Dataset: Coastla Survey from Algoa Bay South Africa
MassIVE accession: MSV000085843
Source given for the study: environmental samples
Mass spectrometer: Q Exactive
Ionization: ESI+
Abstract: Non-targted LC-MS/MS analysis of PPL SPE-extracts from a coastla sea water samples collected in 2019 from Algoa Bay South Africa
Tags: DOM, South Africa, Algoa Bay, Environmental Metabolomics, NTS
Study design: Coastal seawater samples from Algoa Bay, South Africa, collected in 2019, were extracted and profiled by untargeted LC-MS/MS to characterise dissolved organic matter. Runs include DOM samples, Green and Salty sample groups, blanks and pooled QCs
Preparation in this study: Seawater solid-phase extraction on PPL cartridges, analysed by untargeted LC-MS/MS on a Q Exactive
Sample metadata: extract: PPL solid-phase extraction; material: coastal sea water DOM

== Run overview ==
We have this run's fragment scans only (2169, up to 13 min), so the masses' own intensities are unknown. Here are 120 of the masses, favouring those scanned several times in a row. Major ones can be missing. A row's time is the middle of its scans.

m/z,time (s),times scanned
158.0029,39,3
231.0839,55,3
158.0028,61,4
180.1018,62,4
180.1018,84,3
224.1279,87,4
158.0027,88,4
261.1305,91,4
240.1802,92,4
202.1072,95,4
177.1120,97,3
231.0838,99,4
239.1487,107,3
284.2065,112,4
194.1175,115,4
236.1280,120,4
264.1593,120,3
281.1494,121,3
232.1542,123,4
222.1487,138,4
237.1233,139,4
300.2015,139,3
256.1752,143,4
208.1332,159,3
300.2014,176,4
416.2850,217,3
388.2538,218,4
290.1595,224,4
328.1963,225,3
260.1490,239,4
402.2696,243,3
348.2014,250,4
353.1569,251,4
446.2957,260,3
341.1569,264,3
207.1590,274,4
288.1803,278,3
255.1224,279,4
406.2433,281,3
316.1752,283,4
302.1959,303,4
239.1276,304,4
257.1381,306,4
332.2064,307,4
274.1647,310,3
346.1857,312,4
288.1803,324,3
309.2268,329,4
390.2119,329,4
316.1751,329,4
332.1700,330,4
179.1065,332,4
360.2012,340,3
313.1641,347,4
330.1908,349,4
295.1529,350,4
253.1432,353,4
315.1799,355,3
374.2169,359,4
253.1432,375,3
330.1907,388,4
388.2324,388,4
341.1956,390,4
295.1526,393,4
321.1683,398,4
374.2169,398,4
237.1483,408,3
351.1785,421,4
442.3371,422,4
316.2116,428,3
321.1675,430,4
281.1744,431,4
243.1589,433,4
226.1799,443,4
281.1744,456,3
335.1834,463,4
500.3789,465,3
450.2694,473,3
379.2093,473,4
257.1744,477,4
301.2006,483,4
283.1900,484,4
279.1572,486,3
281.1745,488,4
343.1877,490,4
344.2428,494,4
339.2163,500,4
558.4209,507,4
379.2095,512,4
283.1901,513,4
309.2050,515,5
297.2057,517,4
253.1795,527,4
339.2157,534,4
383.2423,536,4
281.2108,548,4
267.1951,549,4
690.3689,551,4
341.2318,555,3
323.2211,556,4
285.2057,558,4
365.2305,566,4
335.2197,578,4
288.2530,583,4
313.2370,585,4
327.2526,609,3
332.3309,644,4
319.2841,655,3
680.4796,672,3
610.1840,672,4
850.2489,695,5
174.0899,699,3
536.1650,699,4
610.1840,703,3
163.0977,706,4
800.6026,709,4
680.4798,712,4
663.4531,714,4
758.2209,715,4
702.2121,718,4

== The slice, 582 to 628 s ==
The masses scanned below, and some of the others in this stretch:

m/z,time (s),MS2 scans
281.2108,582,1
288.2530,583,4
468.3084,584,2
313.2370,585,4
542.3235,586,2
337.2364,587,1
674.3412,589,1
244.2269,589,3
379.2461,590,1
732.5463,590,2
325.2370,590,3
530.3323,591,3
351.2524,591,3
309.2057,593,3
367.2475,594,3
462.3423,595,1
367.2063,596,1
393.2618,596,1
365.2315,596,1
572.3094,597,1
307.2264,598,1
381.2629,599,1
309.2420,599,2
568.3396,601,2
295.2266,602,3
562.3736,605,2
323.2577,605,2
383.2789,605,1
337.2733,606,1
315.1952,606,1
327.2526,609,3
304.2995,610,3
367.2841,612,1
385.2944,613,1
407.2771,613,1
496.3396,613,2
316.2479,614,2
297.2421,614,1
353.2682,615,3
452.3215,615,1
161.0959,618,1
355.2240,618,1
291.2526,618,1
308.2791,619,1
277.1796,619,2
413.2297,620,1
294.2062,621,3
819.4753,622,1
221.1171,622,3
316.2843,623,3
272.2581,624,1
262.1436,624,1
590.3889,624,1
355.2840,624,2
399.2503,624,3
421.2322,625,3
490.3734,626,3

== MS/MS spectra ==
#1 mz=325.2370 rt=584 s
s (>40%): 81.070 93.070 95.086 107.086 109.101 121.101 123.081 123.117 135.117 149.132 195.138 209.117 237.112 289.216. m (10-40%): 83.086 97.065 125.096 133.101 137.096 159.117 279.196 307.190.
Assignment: Ion formula C19H33O4+; adduct and structure open.
Assigned peaks: 289.216 C19H29O2+ (loss of 2 H2O) | 279.196 C17H27O3+ (loss of C2H6O) | 209.117 C12H17O3+ (loss of C7H16O) | 195.138 C12H19O2+ (loss of C7H14O2) | 159.117 C12H15+ | 149.132 C11H17+ (loss of C8H16O4) | 135.117 C10H15+ (loss of C9H18O4) | 133.101 C10H13+ (loss of C9H20O4) | 125.096 C8H13O+ | 123.117 C9H15+ | 109.101 C8H13+ | 107.086 C8H11+ | 97.065 C6H9O+ | 95.086 C7H11+ | 93.070 C7H9+ | 83.086 C6H11+ | 81.070 C6H9+

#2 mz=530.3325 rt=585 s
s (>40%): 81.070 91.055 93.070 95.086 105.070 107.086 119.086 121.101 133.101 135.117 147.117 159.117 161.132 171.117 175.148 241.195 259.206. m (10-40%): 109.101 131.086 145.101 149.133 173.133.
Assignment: Likely formula C27H44O9 ([M+NH4]+, ion C27H48NO9+).
Assigned peaks: 259.206 C18H27O+ | 241.195 C18H25+ | 175.148 C13H19+ | 173.133 C13H17+ | 171.117 C13H15+ | 161.132 C12H17+ | 159.117 C12H15+ | 149.133 C11H17+ | 147.117 C11H15+ | 145.101 C11H13+ | 135.117 C10H15+ | 133.101 C10H13+ | 131.086 C10H11+ | 119.086 C9H11+ | 109.101 C8H13+ | 107.086 C8H11+ | 105.070 C8H9+ | 95.086 C7H11+ | 93.070 C7H9+ | 91.055 C7H7+ | 81.070 C6H9+

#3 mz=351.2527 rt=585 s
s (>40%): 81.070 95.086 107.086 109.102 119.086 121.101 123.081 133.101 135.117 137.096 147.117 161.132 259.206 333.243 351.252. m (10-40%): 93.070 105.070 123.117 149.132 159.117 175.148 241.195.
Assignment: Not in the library, but it fragments like a known compound (CC1=C(CCC(C)CC(=O)O)C2(C)CCCC(C)(C)C2C(=O)C1) offset by +30.0106 = +CH2O. Ion C21H35O4+, neutral C21H34O4. The formula is firmer than the structure.
Assigned peaks: 351.252 C21H35O4+ (precursor) | 333.243 C21H33O3+ (loss of H2O) | 175.148 C13H19+ (loss of C8H16O4) | 161.132 C12H17+ (loss of C9H18O4) | 159.117 C12H15+ (loss of C9H20O4) | 149.132 C11H17+ | 147.117 C11H15+ | 135.117 C10H15+ | 133.101 C10H13+ | 123.117 C9H15+ | 119.086 C9H11+ | 109.102 C8H13+ | 107.086 C8H11+ | 105.070 C8H9+ | 95.086 C7H11+ | 93.070 C7H9+ | 81.070 C6H9+

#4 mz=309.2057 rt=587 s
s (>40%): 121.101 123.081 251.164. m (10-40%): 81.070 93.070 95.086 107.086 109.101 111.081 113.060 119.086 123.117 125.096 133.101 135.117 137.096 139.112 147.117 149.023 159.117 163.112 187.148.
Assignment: Ion formula C18H29O4+; adduct and structure open.
Assigned peaks: 251.164 C15H23O3+ (loss of C3H6O) | 187.148 C14H19+ (loss of C4H10O4) | 163.112 C11H15O+ (loss of C7H14O3) | 159.117 C12H15+ (loss of C6H14O4) | 149.023 C8H5O3+ | 147.117 C11H15+ (loss of C7H14O4) | 139.112 C9H15O+ (loss of C9H14O3) | 135.117 C10H15+ (loss of C8H14O4) | 133.101 C10H13+ (loss of C8H16O4) | 125.096 C8H13O+ (loss of C10H16O3) | 123.117 C9H15+ (loss of C9H14O4) | 119.086 C9H11+ (loss of C9H18O4) | 113.060 C6H9O2+ (loss of C12H20O2) | 111.081 C7H11O+ (loss of C11H18O3) | 109.101 C8H13+ | 107.086 C8H11+ | 95.086 C7H11+ | 93.070 C7H9+ | 81.070 C6H9+

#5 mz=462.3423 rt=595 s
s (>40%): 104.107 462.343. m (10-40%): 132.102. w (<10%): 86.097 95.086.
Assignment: Ion formula C24H48NO7+; adduct and structure open.
Assigned peaks: 462.343 C24H48NO7+ (precursor) | 132.102 C6H14NO2+ | 104.107 C5H14NO+

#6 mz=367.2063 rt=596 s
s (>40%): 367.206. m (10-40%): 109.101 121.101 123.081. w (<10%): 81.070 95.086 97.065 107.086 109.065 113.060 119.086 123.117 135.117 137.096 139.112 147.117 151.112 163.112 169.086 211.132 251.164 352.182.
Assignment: Low-mass fragments fit 163.112 C11H15O+, 151.112 C10H15O+, 147.117 C11H15+, 139.112 C9H15O+, 135.117 C10H15+, 123.117 C9H15+, 119.086 C9H11+, 113.060 C6H9O2+, 109.101 C8H13+, 109.065 C7H9O+, 107.086 C8H11+, 97.065 C6H9O+, 95.086 C7H11+, 81.070 C6H9+.

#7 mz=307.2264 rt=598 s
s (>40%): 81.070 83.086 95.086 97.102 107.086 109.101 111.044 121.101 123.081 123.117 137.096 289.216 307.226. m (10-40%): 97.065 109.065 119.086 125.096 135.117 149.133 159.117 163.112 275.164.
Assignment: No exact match. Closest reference: FA 18:3;O2 ([M+H-H2O]+ 293.2111), shifted by +14.0157 (+CH2). Ion formula C19H31O3+. Likely change: one more CH2 (methylated form or homolog). The link is tentative.
Assigned peaks: 307.226 C19H31O3+ (precursor) | 289.216 C19H29O2+ (loss of H2O) | 163.112 C11H15O+ (loss of C8H16O2) | 159.117 C12H15+ (loss of C7H16O3) | 149.133 C11H17+ (loss of C8H14O3) | 135.117 C10H15+ (loss of C9H16O3) | 125.096 C8H13O+ (loss of C11H18O2) | 123.117 C9H15+ (loss of C10H16O3) | 119.086 C9H11+ (loss of C10H20O3) | 109.101 C8H13+ (loss of C11H18O3) | 109.065 C7H9O+ (loss of C12H22O2) | 107.086 C8H11+ | 97.102 C7H13+ | 97.065 C6H9O+ | 95.086 C7H11+ | 83.086 C6H11+ | 81.070 C6H9+

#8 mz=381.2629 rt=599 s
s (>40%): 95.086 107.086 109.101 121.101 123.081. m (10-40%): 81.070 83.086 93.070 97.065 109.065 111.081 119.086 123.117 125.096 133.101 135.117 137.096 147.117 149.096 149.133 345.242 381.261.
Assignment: Ion formula C22H37O5+; adduct and structure open.
Assigned peaks: 381.261 C22H37O5+ (precursor) | 345.242 C22H33O3+ (loss of 2 H2O) | 149.133 C11H17+ | 149.096 C10H13O+ | 147.117 C11H15+ | 135.117 C10H15+ | 133.101 C10H13+ | 125.096 C8H13O+ | 123.117 C9H15+ | 119.086 C9H11+ | 111.081 C7H11O+ | 109.101 C8H13+ | 109.065 C7H9O+ | 107.086 C8H11+ | 97.065 C6H9O+ | 95.086 C7H11+ | 93.070 C7H9+ | 83.086 C6H11+ | 81.070 C6H9+

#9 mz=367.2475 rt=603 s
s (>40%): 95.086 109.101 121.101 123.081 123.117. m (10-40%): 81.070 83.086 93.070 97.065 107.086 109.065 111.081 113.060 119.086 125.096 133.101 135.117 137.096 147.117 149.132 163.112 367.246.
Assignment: Likely formula C21H34O5 ([M+H]+, ion C21H35O5+).
Assigned peaks: 367.246 C21H35O5+ (precursor) | 163.112 C11H15O+ | 149.132 C11H17+ | 147.117 C11H15+ | 135.117 C10H15+ | 133.101 C10H13+ | 125.096 C8H13O+ | 123.117 C9H15+ | 119.086 C9H11+ | 113.060 C6H9O2+ | 111.081 C7H11O+ | 109.101 C8H13+ | 109.065 C7H9O+ | 107.086 C8H11+ | 97.065 C6H9O+ | 95.086 C7H11+ | 93.070 C7H9+ | 83.086 C6H11+ | 81.070 C6H9+

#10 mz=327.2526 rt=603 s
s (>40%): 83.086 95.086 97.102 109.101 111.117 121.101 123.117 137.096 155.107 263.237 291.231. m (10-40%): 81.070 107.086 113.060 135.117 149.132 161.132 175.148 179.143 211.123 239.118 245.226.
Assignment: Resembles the [M+H]+ spectrum of FA 18:2 (m/z 281.2475); the precursor differs by +CH2O2. That gives C19H34O4 ([M+H]+). The link is tentative.
Assigned peaks: 291.231 C19H31O2+ (loss of 2 H2O) | 263.237 C18H31O+ (loss of CH2O2 + H2O) | 245.226 C18H29+ | 179.143 C12H19O+ (loss of C7H16O3) | 175.148 C13H19+ | 161.132 C12H17+ | 155.107 C9H15O2+ (loss of C10H20O2) | 149.132 C11H17+ (loss of C8H18O4) | 135.117 C10H15+ (loss of C9H20O4) | 123.117 C9H15+ | 111.117 C8H15+ | 109.101 C8H13+ | 107.086 C8H11+ | 97.102 C7H13+ | 95.086 C7H11+ | 83.086 C6H11+ | 81.070 C6H9+

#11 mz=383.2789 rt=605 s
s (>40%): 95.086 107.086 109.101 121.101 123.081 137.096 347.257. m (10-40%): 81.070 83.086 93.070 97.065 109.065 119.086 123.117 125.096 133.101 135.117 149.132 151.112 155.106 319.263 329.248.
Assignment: Likely formula C22H38O5 ([M+H]+, ion C22H39O5+).
Assigned peaks: 329.248 C22H33O2+ (loss of 3 H2O) | 319.263 C21H35O2+ (loss of CH2O2 + H2O) | 155.106 C9H15O2+ | 151.112 C10H15O+ | 149.132 C11H17+ | 135.117 C10H15+ | 133.101 C10H13+ | 125.096 C8H13O+ | 123.117 C9H15+ | 119.086 C9H11+ | 109.101 C8H13+ | 109.065 C7H9O+ | 107.086 C8H11+ | 97.065 C6H9O+ | 95.086 C7H11+ | 93.070 C7H9+ | 83.086 C6H11+ | 81.070 C6H9+

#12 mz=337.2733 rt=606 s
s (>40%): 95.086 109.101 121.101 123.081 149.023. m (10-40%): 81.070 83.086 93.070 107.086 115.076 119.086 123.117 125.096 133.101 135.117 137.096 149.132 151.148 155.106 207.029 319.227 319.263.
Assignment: Ion formula C21H37O3+; adduct and structure open.
Assigned peaks: 319.263 C21H35O2+ (loss of H2O) | 155.106 C9H15O2+ (loss of C12H22O) | 151.148 C11H19+ (loss of C10H18O3) | 149.132 C11H17+ (loss of C10H20O3) | 135.117 C10H15+ | 133.101 C10H13+ | 125.096 C8H13O+ | 123.117 C9H15+ | 119.086 C9H11+ | 115.076 C6H11O2+ | 109.101 C8H13+ | 107.086 C8H11+ | 95.086 C7H11+ | 93.070 C7H9+ | 83.086 C6H11+ | 81.070 C6H9+

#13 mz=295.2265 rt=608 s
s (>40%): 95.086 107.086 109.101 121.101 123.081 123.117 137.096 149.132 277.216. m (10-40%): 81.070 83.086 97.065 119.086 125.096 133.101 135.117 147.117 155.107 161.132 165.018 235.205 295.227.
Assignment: Ion formula C18H31O3+; adduct and structure open.
Assigned peaks: 295.227 C18H31O3+ (precursor) | 277.216 C18H29O2+ (loss of H2O) | 235.205 C16H27O+ (loss of C2H4O2) | 161.132 C12H17+ (loss of C6H14O3) | 155.107 C9H15O2+ (loss of C9H16O) | 149.132 C11H17+ (loss of C7H14O3) | 147.117 C11H15+ (loss of C7H16O3) | 135.117 C10H15+ (loss of C8H16O3) | 133.101 C10H13+ (loss of C8H18O3) | 125.096 C8H13O+ (loss of C10H18O2) | 123.117 C9H15+ (loss of C9H16O3) | 119.086 C9H11+ (loss of C9H20O3) | 109.101 C8H13+ (loss of C10H18O3) | 107.086 C8H11+ (loss of C10H20O3) | 97.065 C6H9O+ (loss of C12H22O2) | 95.086 C7H11+ | 83.086 C6H11+ | 81.070 C6H9+

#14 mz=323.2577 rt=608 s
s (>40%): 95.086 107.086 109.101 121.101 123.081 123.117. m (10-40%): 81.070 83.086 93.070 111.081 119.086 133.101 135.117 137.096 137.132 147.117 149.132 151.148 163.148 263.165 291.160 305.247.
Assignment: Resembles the [M+H]+ spectrum of FA 20:2 (m/z 309.2788); the precursor differs by +O -H2. Ion C20H35O3+, neutral C20H34O3. The formula is firmer than the structure.
Assigned peaks: 305.247 C20H33O2+ (loss of H2O) | 163.148 C12H19+ (loss of C8H16O3) | 151.148 C11H19+ (loss of C9H16O3) | 149.132 C11H17+ (loss of C9H18O3) | 147.117 C11H15+ (loss of C9H20O3) | 137.132 C10H17+ (loss of C10H18O3) | 135.117 C10H15+ (loss of C10H20O3) | 133.101 C10H13+ (loss of C10H22O3) | 123.117 C9H15+ | 119.086 C9H11+ | 111.081 C7H11O+ | 109.101 C8H13+ | 107.086 C8H11+ | 95.086 C7H11+ | 93.070 C7H9+ | 83.086 C6H11+ | 81.070 C6H9+

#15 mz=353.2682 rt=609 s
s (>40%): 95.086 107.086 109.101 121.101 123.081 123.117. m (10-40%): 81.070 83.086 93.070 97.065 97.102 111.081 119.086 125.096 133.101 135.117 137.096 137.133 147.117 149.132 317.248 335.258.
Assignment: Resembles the [M+H-H2O]+ spectrum of FA 18:1;O2 (m/z 297.2424); the precursor differs by +C3H4O. Ion formula C21H37O4+. The scaffold is a hypothesis.
Assigned peaks: 335.258 C21H35O3+ (loss of H2O) | 317.248 C21H33O2+ (loss of 2 H2O) | 149.132 C11H17+ | 147.117 C11H15+ | 137.133 C10H17+ | 135.117 C10H15+ | 133.101 C10H13+ | 125.096 C8H13O+ | 123.117 C9H15+ | 119.086 C9H11+ | 111.081 C7H11O+ | 109.101 C8H13+ | 107.086 C8H11+ | 97.102 C7H13+ | 97.065 C6H9O+ | 95.086 C7H11+ | 93.070 C7H9+ | 83.086 C6H11+ | 81.070 C6H9+

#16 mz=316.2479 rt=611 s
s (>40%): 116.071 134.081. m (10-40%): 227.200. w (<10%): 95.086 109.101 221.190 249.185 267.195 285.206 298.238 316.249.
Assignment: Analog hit: Lauryl diethanolamide | CCCCCCCCCCCC(=O)N(CCO)CCO | [M+H]+ | delta +27.9949 | +CO. So [M+H]+ of C17H33NO4. Treat the relationship as a lead only.
Assigned peaks: 316.249 C17H34NO4+ (precursor) | 298.238 C17H32NO3+ (loss of H2O) | 227.200 C14H27O2+ (loss of C3H7NO2) | 134.081 C5H12NO3+ (loss of C12H22O) | 116.071 C5H10NO2+ | 109.101 C8H13+ | 95.086 C7H11+

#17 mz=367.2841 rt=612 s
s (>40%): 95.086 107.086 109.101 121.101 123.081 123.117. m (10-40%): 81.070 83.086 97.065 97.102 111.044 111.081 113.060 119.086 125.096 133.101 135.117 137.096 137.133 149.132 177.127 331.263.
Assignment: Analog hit: FA 18:1;O2 | [M+H-H2O]+ | delta +70.0419 | +C4H6O. Ion formula C22H39O4+. The scaffold is a hypothesis.
Assigned peaks: 331.263 C22H35O2+ (loss of 2 H2O) | 177.127 C12H17O+ (loss of C10H22O3) | 149.132 C11H17+ | 137.133 C10H17+ | 135.117 C10H15+ | 133.101 C10H13+ | 125.096 C8H13O+ | 123.117 C9H15+ | 119.086 C9H11+ | 111.081 C7H11O+ | 109.101 C8H13+ | 107.086 C8H11+ | 97.102 C7H13+ | 97.065 C6H9O+ | 95.086 C7H11+ | 83.086 C6H11+ | 81.070 C6H9+

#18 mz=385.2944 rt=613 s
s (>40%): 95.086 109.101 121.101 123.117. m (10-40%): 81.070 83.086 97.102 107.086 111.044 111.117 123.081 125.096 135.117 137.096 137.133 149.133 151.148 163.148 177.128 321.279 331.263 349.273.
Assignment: Likely formula C22H40O5 ([M+H]+, ion C22H41O5+).
Assigned peaks: 349.273 C22H37O3+ (loss of 2 H2O) | 331.263 C22H35O2+ (loss of 3 H2O) | 321.279 C21H37O2+ (loss of CH2O2 + H2O) | 177.128 C12H17O+ | 163.148 C12H19+ | 151.148 C11H19+ | 149.133 C11H17+ | 137.133 C10H17+ | 135.117 C10H15+ | 125.096 C8H13O+ | 123.117 C9H15+ | 111.117 C8H15+ | 111.044 C6H7O2+ | 109.101 C8H13+ | 107.086 C8H11+ | 97.102 C7H13+ | 95.086 C7H11+ | 83.086 C6H11+ | 81.070 C6H9+

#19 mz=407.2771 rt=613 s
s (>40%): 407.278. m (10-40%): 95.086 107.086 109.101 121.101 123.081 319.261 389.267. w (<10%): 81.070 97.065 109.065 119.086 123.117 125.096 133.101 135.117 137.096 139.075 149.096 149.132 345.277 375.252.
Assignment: Elutes with scan 18, and the two masses fit one molecule, C22H40O5, as [M+H]+ there and [M+Na]+ here. So this ion is probably C22H40NaO5+.
Assigned peaks: 407.278 C22H40NaO5+ (precursor) | 389.267 C22H38NaO4+ (loss of H2O) | 375.252 C21H36NaO4+ (loss of CH4O) | 345.277 C21H38NaO2+ (loss of CH2O3) | 319.261 C19H36NaO2+ (loss of C3H4O3) | 149.132 C11H17+ | 149.096 C10H13O+ | 139.075 C8H11O2+ | 135.117 C10H15+ | 133.101 C10H13+ | 125.096 C8H13O+ | 123.117 C9H15+ | 119.086 C9H11+ | 109.101 C8H13+ | 109.065 C7H9O+ | 107.086 C8H11+ | 97.065 C6H9O+ | 95.086 C7H11+ | 81.070 C6H9+

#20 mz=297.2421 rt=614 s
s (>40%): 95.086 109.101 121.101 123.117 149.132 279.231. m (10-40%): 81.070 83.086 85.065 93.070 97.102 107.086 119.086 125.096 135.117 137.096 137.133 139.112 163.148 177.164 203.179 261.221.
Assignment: Ion formula C18H33O3+; adduct and structure open.
Assigned peaks: 279.231 C18H31O2+ (loss of H2O) | 261.221 C18H29O+ (loss of 2 H2O) | 203.179 C15H23+ | 177.164 C13H21+ (loss of C5H12O3) | 163.148 C12H19+ (loss of C6H14O3) | 149.132 C11H17+ (loss of C7H16O3) | 139.112 C9H15O+ (loss of C9H18O2) | 137.133 C10H17+ (loss of C8H16O3) | 135.117 C10H15+ (loss of C8H18O3) | 125.096 C8H13O+ (loss of C10H20O2) | 123.117 C9H15+ (loss of C9H18O3) | 119.086 C9H11+ | 109.101 C8H13+ (loss of C10H20O3) | 107.086 C8H11+ (loss of C10H22O3) | 97.102 C7H13+ | 95.086 C7H11+ | 93.070 C7H9+ | 85.065 C5H9O+ | 83.086 C6H11+ | 81.070 C6H9+

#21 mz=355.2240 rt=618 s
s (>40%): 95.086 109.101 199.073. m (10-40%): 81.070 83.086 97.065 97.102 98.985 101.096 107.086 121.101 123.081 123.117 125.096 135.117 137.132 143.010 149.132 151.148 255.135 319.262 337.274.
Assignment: Likely formula C16H35O6P ([M+H]+, ion C16H36O6P+).
Chance of each structure for C16H35O6P [M+H]+: CCCCOCCOP(=O)(OCCCC)OCCOCCCC (in silico), p=0.21 | none of these, p=0.79
Assigned peaks: 255.135 C10H24O5P+ (loss of C6H12O) | 199.073 C6H16O5P+ (loss of C10H20O) | 151.148 C11H19+ | 149.132 C11H17+ | 143.010 C2H8O5P+ | 137.132 C10H17+ | 135.117 C10H15+ | 125.096 C8H13O+ | 123.117 C9H15+ | 109.101 C8H13+ | 107.086 C8H11+ | 101.096 C6H13O+ | 98.985 H4O4P+ | 97.102 C7H13+ | 97.065 C6H9O+ | 95.086 C7H11+ | 83.086 C6H11+ | 81.070 C6H9+

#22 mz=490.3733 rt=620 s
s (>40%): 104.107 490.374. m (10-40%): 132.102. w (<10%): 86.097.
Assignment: Ion formula C26H52NO7+; adduct and structure open.
Assigned peaks: 490.374 C26H52NO7+ (precursor) | 132.102 C6H14NO2+ | 104.107 C5H14NO+

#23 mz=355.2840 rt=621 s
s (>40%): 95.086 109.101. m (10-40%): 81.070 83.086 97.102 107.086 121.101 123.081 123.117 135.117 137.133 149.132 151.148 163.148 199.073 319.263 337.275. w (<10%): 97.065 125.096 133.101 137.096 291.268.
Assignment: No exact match. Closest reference: FA 20:2 ([M+H]+ 309.2788), shifted by +46.0055 (+CH2O2). Likely C21H38O4, observed as [M+H]+. The formula is firmer than the structure.
Assigned peaks: 337.275 C21H37O3+ (loss of H2O) | 319.263 C21H35O2+ (loss of 2 H2O) | 291.268 C20H35O+ (loss of CH2O2 + H2O) | 163.148 C12H19+ (loss of C9H20O4) | 151.148 C11H19+ | 149.132 C11H17+ | 137.133 C10H17+ | 135.117 C10H15+ | 133.101 C10H13+ | 123.117 C9H15+ | 109.101 C8H13+ | 107.086 C8H11+ | 97.102 C7H13+ | 97.065 C6H9O+ | 95.086 C7H11+ | 83.086 C6H11+ | 81.070 C6H9+

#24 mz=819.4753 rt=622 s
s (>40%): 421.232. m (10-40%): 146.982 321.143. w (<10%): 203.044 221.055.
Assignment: Ion formula C36H78NaO14P2+; adduct and structure open. Class: Organic phosphoric acids and derivatives.
Assigned peaks: 421.232 C18H39NaO7P+ | 321.143 C12H27NaO6P+ | 221.055 C6H15NaO5P+

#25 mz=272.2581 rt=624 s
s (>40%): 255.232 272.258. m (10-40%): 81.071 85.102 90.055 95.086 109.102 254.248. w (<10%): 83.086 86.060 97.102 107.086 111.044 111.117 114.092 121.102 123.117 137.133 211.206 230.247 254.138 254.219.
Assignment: Level 3: C16H33NO2 | [M+H]+ | Myristoyl Ethanolamide or isomer | CCCCCCCCCCCCCC(=O)NCCO Branching and double-bond position are not determined by this spectrum.
Assigned peaks: 272.258 C16H34NO2+ (precursor) | 255.232 C16H31O2+ (loss of NH3) | 254.248 C16H32NO+ (loss of H2O) | 211.206 C14H27O+ (loss of C2H7NO) | 123.117 C9H15+ | 111.117 C8H15+ (loss of C8H19NO2) | 109.102 C8H13+ | 97.102 C7H13+ (loss of C9H21NO2) | 95.086 C7H11+ | 85.102 C6H13+ (loss of C10H21NO2) | 83.086 C6H11+ (loss of C10H23NO2) | 81.071 C6H9+

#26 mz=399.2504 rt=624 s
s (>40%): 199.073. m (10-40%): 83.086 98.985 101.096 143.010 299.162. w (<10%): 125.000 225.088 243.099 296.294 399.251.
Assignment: Neutral formula C18H39O7P ([M+H]+); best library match Tri(butoxyethyl)phosphate, SMILES C(COCCCC)OP(=O)(OCCOCCCC)OCCOCCCC.
Assigned peaks: 399.251 C18H40O7P+ (precursor) | 299.162 C12H28O6P+ (loss of C6H12O) | 243.099 C8H20O6P+ (loss of C10H20O) | 225.088 C8H18O5P+ (loss of C10H22O2) | 199.073 C6H16O5P+ | 143.010 C2H8O5P+ | 125.000 C2H6O4P+ | 101.096 C6H13O+ | 98.985 H4O4P+ | 83.086 C6H11+

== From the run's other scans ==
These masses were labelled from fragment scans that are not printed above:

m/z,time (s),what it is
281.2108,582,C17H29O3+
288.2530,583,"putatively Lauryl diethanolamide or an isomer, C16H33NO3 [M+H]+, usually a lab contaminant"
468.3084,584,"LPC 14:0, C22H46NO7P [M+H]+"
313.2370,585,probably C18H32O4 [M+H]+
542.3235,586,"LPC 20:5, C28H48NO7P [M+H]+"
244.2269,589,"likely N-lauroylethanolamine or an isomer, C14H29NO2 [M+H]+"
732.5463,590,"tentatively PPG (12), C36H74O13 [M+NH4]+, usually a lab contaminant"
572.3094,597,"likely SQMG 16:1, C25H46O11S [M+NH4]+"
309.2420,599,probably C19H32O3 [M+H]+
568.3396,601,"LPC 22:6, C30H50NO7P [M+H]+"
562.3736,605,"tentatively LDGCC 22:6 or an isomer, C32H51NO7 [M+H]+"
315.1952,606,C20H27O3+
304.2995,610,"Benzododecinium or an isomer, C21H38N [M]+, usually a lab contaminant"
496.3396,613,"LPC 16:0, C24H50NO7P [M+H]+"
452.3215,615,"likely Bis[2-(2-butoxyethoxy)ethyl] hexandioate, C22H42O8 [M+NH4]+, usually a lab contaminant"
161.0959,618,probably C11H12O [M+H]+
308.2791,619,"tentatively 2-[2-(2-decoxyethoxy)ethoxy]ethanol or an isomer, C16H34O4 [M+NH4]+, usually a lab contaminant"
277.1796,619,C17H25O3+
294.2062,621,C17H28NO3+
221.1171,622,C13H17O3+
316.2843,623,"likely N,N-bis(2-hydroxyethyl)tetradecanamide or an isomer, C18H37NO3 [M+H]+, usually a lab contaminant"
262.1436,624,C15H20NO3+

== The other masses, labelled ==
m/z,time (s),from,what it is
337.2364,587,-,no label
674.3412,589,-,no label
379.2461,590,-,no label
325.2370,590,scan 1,C19H33O4+
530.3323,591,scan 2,probably C27H44O9 [M+NH4]+
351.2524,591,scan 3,C21H35O4+
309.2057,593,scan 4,C18H29O4+
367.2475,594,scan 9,probably C21H34O5 [M+H]+
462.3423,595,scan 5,C24H48NO7+
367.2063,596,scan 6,no label
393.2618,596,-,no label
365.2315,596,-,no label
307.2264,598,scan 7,C19H31O3+
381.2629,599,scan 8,C22H37O5+
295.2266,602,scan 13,C18H31O3+
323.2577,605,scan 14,probably C20H34O3 [M+H]+
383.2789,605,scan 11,probably C22H38O5 [M+H]+
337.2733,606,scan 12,C21H37O3+
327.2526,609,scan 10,probably C19H34O4 [M+H]+
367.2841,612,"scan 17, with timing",probably [M+H-H2O]+ of the molecule that gives 385.2944 (C22H40O5)
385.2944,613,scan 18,probably C22H40O5 [M+H]+
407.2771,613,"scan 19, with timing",probably [M+Na]+ of the molecule that gives 385.2944 (C22H40O5)
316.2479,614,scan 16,probably C17H33NO4 [M+H]+
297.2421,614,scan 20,C18H33O3+
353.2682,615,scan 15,C21H37O4+
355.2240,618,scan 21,probably C16H35O6P [M+H]+
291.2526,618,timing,"probably [M+H]+ of the molecule that gives 308.2791 (tentatively 2-[2-(2-decoxyethoxy)ethoxy]ethanol or an isomer), usually a lab contaminant"
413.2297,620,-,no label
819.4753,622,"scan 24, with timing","probably [2M+Na]+ of the molecule that gives 399.2503 (putatively Tri(butoxyethyl)phosphate), usually a lab contaminant"
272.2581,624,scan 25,"tentatively Myristoyl Ethanolamide or an isomer, C16H33NO2 [M+H]+"
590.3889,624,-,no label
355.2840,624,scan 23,probably C21H38O4 [M+H]+
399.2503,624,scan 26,"putatively Tri(butoxyethyl)phosphate, C18H39O7P [M+H]+, usually a lab contaminant"
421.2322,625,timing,"probably [M+Na]+ of the molecule that gives 399.2503 (putatively Tri(butoxyethyl)phosphate), usually a lab contaminant"
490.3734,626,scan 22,C26H52NO7+

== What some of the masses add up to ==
- At 613 s, 3 masses probably come from one molecule, C22H40O5: 385.2944 [M+H]+, 407.2771 [M+Na]+ and 367.2841 [M+H-H2O]+.
- At 619 s, 2 masses probably come from one molecule, tentatively 2-[2-(2-decoxyethoxy)ethoxy]ethanol or an isomer (C16H34O4), usually a lab contaminant: 308.2791 [M+NH4]+ and 291.2526 [M+H]+.
- At 624 s, 3 masses probably come from one molecule, putatively Tri(butoxyethyl)phosphate (C18H39O7P), usually a lab contaminant: 399.2503 [M+H]+, 421.2322 [M+Na]+ and 819.4753 [2M+Na]+.